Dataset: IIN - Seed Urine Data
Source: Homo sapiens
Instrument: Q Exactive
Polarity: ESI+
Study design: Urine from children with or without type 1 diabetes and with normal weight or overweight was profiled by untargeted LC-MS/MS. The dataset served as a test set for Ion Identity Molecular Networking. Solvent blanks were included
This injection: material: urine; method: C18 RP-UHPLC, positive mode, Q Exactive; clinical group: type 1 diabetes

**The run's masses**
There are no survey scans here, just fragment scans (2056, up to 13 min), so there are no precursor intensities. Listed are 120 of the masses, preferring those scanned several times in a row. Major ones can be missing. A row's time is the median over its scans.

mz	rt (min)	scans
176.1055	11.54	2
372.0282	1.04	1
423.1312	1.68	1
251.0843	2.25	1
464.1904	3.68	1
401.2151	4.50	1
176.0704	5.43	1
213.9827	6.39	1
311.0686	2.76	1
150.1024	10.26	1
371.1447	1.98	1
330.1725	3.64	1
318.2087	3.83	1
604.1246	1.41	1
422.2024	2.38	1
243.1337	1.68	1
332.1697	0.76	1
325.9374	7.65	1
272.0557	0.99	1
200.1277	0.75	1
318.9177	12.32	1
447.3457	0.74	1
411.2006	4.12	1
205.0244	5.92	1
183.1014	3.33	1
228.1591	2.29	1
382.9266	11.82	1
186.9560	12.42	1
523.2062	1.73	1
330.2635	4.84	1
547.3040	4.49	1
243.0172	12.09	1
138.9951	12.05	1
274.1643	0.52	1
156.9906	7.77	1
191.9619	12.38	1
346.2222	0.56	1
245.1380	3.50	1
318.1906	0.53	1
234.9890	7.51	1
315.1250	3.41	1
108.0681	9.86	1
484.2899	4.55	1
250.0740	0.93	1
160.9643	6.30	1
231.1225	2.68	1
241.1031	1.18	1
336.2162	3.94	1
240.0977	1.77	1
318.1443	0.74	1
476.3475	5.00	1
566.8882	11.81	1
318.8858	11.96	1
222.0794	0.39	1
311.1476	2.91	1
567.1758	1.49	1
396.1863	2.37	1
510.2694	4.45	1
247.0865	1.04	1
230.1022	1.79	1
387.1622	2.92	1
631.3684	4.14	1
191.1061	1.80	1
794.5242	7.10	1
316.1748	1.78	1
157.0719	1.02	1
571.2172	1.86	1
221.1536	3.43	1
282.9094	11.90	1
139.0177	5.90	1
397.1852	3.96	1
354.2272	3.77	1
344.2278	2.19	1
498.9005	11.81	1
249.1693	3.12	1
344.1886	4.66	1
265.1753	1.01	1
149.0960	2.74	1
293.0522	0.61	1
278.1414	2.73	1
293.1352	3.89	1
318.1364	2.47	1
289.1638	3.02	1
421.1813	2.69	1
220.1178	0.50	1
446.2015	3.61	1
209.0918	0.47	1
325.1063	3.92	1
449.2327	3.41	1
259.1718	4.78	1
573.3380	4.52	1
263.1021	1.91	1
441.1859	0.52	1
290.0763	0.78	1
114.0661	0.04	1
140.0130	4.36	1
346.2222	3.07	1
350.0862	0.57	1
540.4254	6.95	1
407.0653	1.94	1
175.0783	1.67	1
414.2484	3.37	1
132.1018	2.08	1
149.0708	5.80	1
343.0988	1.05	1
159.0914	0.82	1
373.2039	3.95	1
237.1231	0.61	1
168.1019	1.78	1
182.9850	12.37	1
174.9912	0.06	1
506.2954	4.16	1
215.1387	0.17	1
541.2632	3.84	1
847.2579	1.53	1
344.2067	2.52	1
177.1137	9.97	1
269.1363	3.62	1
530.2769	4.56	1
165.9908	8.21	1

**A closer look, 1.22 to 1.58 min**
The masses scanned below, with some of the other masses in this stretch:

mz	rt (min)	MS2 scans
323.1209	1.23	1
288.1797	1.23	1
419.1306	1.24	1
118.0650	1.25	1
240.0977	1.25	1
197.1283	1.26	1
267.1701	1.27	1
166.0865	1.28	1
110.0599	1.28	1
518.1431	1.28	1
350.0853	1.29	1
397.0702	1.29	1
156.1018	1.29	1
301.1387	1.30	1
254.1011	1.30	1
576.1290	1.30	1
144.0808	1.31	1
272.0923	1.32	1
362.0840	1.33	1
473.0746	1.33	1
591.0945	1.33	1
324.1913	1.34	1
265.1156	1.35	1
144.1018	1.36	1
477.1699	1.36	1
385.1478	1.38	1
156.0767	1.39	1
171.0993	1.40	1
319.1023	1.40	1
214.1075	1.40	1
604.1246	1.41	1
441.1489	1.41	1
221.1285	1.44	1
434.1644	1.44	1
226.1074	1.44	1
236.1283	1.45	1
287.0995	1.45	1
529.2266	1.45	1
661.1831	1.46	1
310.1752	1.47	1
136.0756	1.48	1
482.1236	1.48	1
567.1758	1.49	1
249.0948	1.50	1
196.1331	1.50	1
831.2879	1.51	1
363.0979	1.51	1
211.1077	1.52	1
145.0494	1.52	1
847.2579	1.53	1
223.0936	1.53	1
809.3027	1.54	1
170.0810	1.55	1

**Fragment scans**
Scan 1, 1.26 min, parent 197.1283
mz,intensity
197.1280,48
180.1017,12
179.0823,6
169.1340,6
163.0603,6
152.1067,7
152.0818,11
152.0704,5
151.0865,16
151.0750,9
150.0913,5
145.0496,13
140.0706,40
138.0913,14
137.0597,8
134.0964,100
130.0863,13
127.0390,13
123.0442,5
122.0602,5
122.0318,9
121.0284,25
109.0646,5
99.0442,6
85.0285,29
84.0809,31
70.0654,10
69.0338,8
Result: Assigned ions: 140.0706 C7H10NO2+, 134.0964 C9H12N+. Level 4: C10H17N2O2+.

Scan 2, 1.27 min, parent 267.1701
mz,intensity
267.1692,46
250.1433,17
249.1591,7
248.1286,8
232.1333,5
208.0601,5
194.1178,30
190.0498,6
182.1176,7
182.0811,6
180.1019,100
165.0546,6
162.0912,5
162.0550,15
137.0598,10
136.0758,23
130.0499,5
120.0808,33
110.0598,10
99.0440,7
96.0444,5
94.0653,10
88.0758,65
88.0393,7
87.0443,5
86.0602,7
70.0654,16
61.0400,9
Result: Fragments: 180.1019 C10H14NO2+, 120.0808 C8H10N+, 88.0758 C4H10NO+. C14H23N2O3+; most likely C14H22N2O3 as [M+H]+. No structure assigned.

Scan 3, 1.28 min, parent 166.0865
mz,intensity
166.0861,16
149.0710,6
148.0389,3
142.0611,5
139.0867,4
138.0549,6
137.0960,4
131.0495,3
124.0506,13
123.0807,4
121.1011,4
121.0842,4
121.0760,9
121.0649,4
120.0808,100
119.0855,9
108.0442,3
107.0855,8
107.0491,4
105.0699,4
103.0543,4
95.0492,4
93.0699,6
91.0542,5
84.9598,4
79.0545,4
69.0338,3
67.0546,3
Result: Composition C9H12NO2+; not identified further.
Possible structures (probability):
  Cinnamic acid, O=C(O)C=Cc1ccccc1 as [M+NH4]+, p=0.25
  Phenylalanine, NC(Cc1ccccc1)C(=O)O as [M+H]+, p=0.03
  not listed, p=0.72

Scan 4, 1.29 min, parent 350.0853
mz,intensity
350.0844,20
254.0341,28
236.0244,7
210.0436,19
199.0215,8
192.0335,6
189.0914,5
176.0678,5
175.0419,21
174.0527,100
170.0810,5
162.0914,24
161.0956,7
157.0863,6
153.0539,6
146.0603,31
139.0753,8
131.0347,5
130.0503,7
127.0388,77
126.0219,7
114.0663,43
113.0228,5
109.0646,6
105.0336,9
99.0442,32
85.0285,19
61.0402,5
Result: Fragment formulas: 174.0527 C8H9NNaO2+, 127.0388 C6H7O3+. [M+Na]+ of C14H17NO8; a weak lead is Acetaminophen glucuronide, CC(=O)Nc1ccc(OC2OC(C(=O)O)C(O)C(O)C2O)cc1 or something close to it.

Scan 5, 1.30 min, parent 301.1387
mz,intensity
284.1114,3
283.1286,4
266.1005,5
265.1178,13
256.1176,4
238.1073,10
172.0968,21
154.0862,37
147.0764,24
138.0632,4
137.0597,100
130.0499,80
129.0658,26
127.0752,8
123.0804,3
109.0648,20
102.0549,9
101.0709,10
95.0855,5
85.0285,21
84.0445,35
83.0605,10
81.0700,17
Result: Assigned ions: 154.0862 C8H12NO2+, 137.0597 C8H9O2+, 130.0499 C5H8NO3+. C13H21N2O6+; most likely C13H20N2O6 as [M+H]+. No structure assigned. Class: Carboxylic acids and derivatives.

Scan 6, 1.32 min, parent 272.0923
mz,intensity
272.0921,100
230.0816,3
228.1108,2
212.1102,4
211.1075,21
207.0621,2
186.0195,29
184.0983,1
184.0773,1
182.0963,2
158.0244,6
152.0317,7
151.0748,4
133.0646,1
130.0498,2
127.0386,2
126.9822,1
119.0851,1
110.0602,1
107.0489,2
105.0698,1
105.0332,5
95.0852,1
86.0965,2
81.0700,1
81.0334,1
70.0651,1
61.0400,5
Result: Fragments: 186.0195 C5H9NNaO3S+, 152.0317 C5H7NNaO3+. C10H19NNaO4S+; most likely C10H19NO4S as [M+Na]+. No structure assigned. Class: Carboxylic acids and derivatives.
Possible structures for C10H19NO4S [M+Na]+ (probability):
  N-acetylfelinine*, CC(=O)NC(CSC(C)(C)CCO)C(=O)O, p=0.38
  not listed, p=0.62

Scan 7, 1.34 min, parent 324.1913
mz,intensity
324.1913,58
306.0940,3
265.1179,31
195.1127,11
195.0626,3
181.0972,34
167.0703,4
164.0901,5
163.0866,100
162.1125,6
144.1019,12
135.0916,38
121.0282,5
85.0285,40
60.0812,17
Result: Ion formula probably C16H26N3O4+.

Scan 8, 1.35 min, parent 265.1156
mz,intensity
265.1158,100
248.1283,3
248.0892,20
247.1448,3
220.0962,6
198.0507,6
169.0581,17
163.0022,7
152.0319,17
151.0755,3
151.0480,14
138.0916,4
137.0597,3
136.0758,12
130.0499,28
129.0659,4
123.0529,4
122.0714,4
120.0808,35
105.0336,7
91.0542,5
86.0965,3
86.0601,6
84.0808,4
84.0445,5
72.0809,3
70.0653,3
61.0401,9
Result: Assigned product ions: 130.0499 C5H8NO3+, 120.0808 C8H10N+. C11H18N2NaO4+; most likely C11H18N2O4 as [M+Na]+. No structure assigned.
Possible structures for C11H18N2O4 [M+Na]+ (probability):
  5-amino-2-(hex-2-enoylamino)-5-oxopentanoic acid, CCCC=CC(=O)NC(CCC(N)=O)C(=O)O (in silico), p=0.11
  not listed, p=0.89

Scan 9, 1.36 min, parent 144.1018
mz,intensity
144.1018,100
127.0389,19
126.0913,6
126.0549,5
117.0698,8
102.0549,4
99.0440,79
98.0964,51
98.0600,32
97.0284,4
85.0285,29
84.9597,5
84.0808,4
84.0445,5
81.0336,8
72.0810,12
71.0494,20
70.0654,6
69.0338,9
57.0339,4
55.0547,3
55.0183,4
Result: Fragments: 99.0440 C5H7O2+, 98.0964 C6H12N+, 98.0600 C5H8NO+. Composition C7H14NO2+; not identified further.

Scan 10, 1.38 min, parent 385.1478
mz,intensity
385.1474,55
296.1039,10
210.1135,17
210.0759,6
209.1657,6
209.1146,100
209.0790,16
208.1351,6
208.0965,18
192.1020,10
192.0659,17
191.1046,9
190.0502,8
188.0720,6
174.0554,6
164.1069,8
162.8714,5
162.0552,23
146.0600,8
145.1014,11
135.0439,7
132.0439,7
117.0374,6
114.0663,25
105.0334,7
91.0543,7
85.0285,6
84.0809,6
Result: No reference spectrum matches. No formula scored well. Fragments with one fitting formula: 164.1069 C10H14NO+, 145.1014 C11H13+, 114.0663 C4H8N3O+, 91.0543 C7H7+, 85.0285 C4H5O2+.

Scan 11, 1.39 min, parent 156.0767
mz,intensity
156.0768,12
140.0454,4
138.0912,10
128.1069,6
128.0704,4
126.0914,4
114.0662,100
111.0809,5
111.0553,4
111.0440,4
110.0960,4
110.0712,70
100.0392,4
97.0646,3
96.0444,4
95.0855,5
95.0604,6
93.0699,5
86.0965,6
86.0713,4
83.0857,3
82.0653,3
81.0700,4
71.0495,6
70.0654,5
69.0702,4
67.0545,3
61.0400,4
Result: Assigned ions: 114.0662 C4H8N3O+, 110.0712 C5H8N3+. C6H10N3O2+; most likely C6H9N3O2 as [M+H]+. No structure assigned.
Possible structures for C6H9N3O2 [M+H]+ (probability):
  histidine, NC(Cc1c[nH]cn1)C(=O)O, p=0.48
  not listed, p=0.52

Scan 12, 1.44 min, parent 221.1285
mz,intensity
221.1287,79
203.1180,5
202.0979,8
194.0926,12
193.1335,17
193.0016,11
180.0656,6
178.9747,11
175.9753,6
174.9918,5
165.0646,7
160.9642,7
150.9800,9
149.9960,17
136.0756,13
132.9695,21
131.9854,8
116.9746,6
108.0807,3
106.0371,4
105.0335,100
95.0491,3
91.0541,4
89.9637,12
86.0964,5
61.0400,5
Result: Fragments: 193.1335 C11H17N2O+, 105.0335 C7H5O+. Ion formula probably C12H17N2O2+.

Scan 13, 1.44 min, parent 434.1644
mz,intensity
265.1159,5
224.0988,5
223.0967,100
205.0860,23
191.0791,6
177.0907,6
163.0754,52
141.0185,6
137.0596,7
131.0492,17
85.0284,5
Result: Fragment formulas: 223.0967 C12H15O4+, 205.0860 C12H13O3+, 177.0907 C11H13O2+, 163.0754 C10H11O2+, 137.0596 C8H9O2+, 131.0492 C9H7O+. C18H28NO11+; most likely C18H24O11 as [M+NH4]+. No structure assigned.

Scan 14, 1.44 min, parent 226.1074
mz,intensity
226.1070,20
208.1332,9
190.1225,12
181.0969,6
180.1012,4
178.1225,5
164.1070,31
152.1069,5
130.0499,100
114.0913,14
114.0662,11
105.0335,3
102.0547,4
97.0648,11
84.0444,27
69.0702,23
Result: Assigned ions: 164.1070 C10H14NO+, 130.0499 C5H8NO3+, 84.0444 C4H6NO+. Composition C11H16NO4+; not identified further. Class: Carboxylic acids and derivatives.

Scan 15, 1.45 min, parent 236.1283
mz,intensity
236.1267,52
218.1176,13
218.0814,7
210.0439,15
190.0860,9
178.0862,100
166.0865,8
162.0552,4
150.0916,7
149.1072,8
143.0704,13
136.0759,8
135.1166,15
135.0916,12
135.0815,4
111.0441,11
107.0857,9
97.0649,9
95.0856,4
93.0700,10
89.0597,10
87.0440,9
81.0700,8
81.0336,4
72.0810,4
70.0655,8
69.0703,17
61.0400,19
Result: Assigned product ions: 178.0862 C10H12NO2+, 69.0703 C5H9+. C13H18NO3+; most likely C13H17NO3 as [M+H]+. No structure assigned.
Possible structures for C13H17NO3 [M+H]+ (probability):
  CC(=O)CC(C)NC(C(=O)O)c1ccccc1, p=0.29
  not listed, p=0.71

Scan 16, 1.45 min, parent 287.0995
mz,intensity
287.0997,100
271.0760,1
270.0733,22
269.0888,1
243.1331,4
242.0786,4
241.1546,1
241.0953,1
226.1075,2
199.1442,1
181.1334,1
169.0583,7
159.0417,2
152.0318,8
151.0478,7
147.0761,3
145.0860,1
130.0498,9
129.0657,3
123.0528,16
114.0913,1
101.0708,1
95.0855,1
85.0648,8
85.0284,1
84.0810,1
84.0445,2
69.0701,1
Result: Assigned ions: 270.0733 C13H13NNaO4+, 123.0528 C4H8N2NaO+. Best structure, with high confidence: Phenylacetylglutamine, NC(=O)CCC(NC(=O)Cc1ccccc1)C(=O)O (C13H16N2O4, [M+Na]+). Class: Carboxylic acids and derivatives.
Possible structures for C13H16N2O4 [M+Na]+ (probability):
  Phenylacetylglutamine, NC(=O)CCC(NC(=O)Cc1ccccc1)C(=O)O, p=0.91
  not listed, p=0.09

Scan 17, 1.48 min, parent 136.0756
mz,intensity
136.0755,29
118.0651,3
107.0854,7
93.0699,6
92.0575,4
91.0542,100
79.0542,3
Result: Fragment formulas: 93.0699 C7H9+, 91.0542 C7H7+. Composition C8H10NO+; not identified further.

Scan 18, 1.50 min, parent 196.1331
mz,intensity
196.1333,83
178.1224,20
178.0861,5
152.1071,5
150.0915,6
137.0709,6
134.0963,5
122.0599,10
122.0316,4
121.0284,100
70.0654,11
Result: Composition C11H18NO2+; not identified further.

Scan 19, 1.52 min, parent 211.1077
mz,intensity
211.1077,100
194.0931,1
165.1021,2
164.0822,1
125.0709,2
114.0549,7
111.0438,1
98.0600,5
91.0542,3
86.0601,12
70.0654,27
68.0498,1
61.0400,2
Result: Peaks explained: 86.0601 C4H8NO+, 70.0654 C4H8N+. Composition C10H15N2O3+; not identified further. Class: Carboxylic acids and derivatives.
Possible structures for C10H14N2O3 [M+H]+ (probability):
  Cyclic-Pro-hyp, O=C1C2CC(O)CN2C(=O)C2CCCN12, p=0.28
  Pelopurin A, O=C1C2CCCN2C(=O)C2(O)CCCN12, p=0.04
  O=C1C2C(O)CCN2C(=O)C2CCCN12 (in silico), p=0.04
  not listed, p=0.64

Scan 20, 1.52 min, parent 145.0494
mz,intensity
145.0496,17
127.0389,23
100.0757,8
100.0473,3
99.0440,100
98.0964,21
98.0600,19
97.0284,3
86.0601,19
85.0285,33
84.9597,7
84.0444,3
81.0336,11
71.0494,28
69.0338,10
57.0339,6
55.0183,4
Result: Fragment formulas: 99.0440 C5H7O2+, 85.0285 C4H5O2+. Composition C6H9O4+; not identified further.

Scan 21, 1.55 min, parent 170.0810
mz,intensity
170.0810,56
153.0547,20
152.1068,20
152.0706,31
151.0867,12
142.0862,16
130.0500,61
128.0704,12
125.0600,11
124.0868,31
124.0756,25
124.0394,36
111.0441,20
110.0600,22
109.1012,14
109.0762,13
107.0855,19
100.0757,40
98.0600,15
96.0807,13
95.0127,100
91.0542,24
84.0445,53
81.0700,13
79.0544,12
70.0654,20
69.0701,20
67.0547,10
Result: Fragment formulas: 152.0706 C8H10NO2+, 130.0500 C5H8NO3+, 124.0394 C6H6NO2+, 100.0757 C5H10NO+, 95.0127 C5H3O2+, 84.0445 C4H6NO+. Composition C8H12NO3+; not identified further.

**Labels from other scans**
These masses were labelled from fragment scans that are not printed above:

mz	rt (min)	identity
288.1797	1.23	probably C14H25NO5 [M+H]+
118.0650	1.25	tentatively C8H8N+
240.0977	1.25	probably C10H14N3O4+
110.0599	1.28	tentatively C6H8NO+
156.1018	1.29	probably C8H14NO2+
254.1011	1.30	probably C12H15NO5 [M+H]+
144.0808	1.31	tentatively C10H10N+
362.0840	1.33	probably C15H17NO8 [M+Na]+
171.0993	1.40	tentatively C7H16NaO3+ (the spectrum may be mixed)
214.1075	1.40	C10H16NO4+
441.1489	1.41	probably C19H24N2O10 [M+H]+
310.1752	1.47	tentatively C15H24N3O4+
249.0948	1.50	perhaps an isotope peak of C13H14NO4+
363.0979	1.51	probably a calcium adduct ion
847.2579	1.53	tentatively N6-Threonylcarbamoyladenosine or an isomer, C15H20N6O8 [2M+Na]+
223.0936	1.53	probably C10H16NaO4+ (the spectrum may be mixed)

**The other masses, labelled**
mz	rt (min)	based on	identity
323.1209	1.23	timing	probably [M+Na]+ of the molecule that gives 301.1387 (C13H20N2O6)
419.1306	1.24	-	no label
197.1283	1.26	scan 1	C10H17N2O2+
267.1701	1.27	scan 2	probably C14H22N2O3 [M+H]+
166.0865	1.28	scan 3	C9H12NO2+
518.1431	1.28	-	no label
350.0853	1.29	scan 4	tentatively Acetaminophen glucuronide or an isomer, C14H17NO8 [M+Na]+
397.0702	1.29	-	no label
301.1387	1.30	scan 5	probably C13H20N2O6 [M+H]+
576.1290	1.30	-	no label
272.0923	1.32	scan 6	probably C10H19NO4S [M+Na]+
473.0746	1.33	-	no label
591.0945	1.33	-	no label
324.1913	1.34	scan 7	tentatively C16H26N3O4+
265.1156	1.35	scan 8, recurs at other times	probably C11H18N2O4 [M+Na]+ (perhaps background, or a peak's tail)
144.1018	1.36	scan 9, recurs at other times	C7H14NO2+ (perhaps background, or a peak's tail)
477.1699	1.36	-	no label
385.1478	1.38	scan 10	no label
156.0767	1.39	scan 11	probably C6H9N3O2 [M+H]+
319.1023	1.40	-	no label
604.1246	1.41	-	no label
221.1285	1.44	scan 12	tentatively C12H17N2O2+
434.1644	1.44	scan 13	probably C18H24O11 [M+NH4]+
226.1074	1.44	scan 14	C11H16NO4+
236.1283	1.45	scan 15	probably C13H17NO3 [M+H]+
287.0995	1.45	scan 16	Phenylacetylglutamine, C13H16N2O4 [M+Na]+
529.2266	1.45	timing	probably [2M+H]+ of the molecule that gives 287.0995 (Phenylacetylglutamine)
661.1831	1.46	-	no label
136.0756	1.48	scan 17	C8H10NO+
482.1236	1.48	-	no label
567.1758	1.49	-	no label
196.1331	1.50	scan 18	probably C11H18NO2+
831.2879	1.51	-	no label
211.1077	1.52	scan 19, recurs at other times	C10H15N2O3+ (perhaps background, or a peak's tail)
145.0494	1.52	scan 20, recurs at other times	C6H9O4+ (perhaps background, or a peak's tail)
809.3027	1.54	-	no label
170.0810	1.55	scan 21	C8H12NO3+

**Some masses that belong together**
- At 1.30 min, 2 masses probably come from one molecule, C13H20N2O6: 301.1387 [M+H]+ and 323.1209 [M+Na]+.
- At 1.45 min, 2 masses probably come from one molecule, Phenylacetylglutamine (C13H16N2O4): 287.0995 [M+Na]+ and 529.2266 [2M+H]+.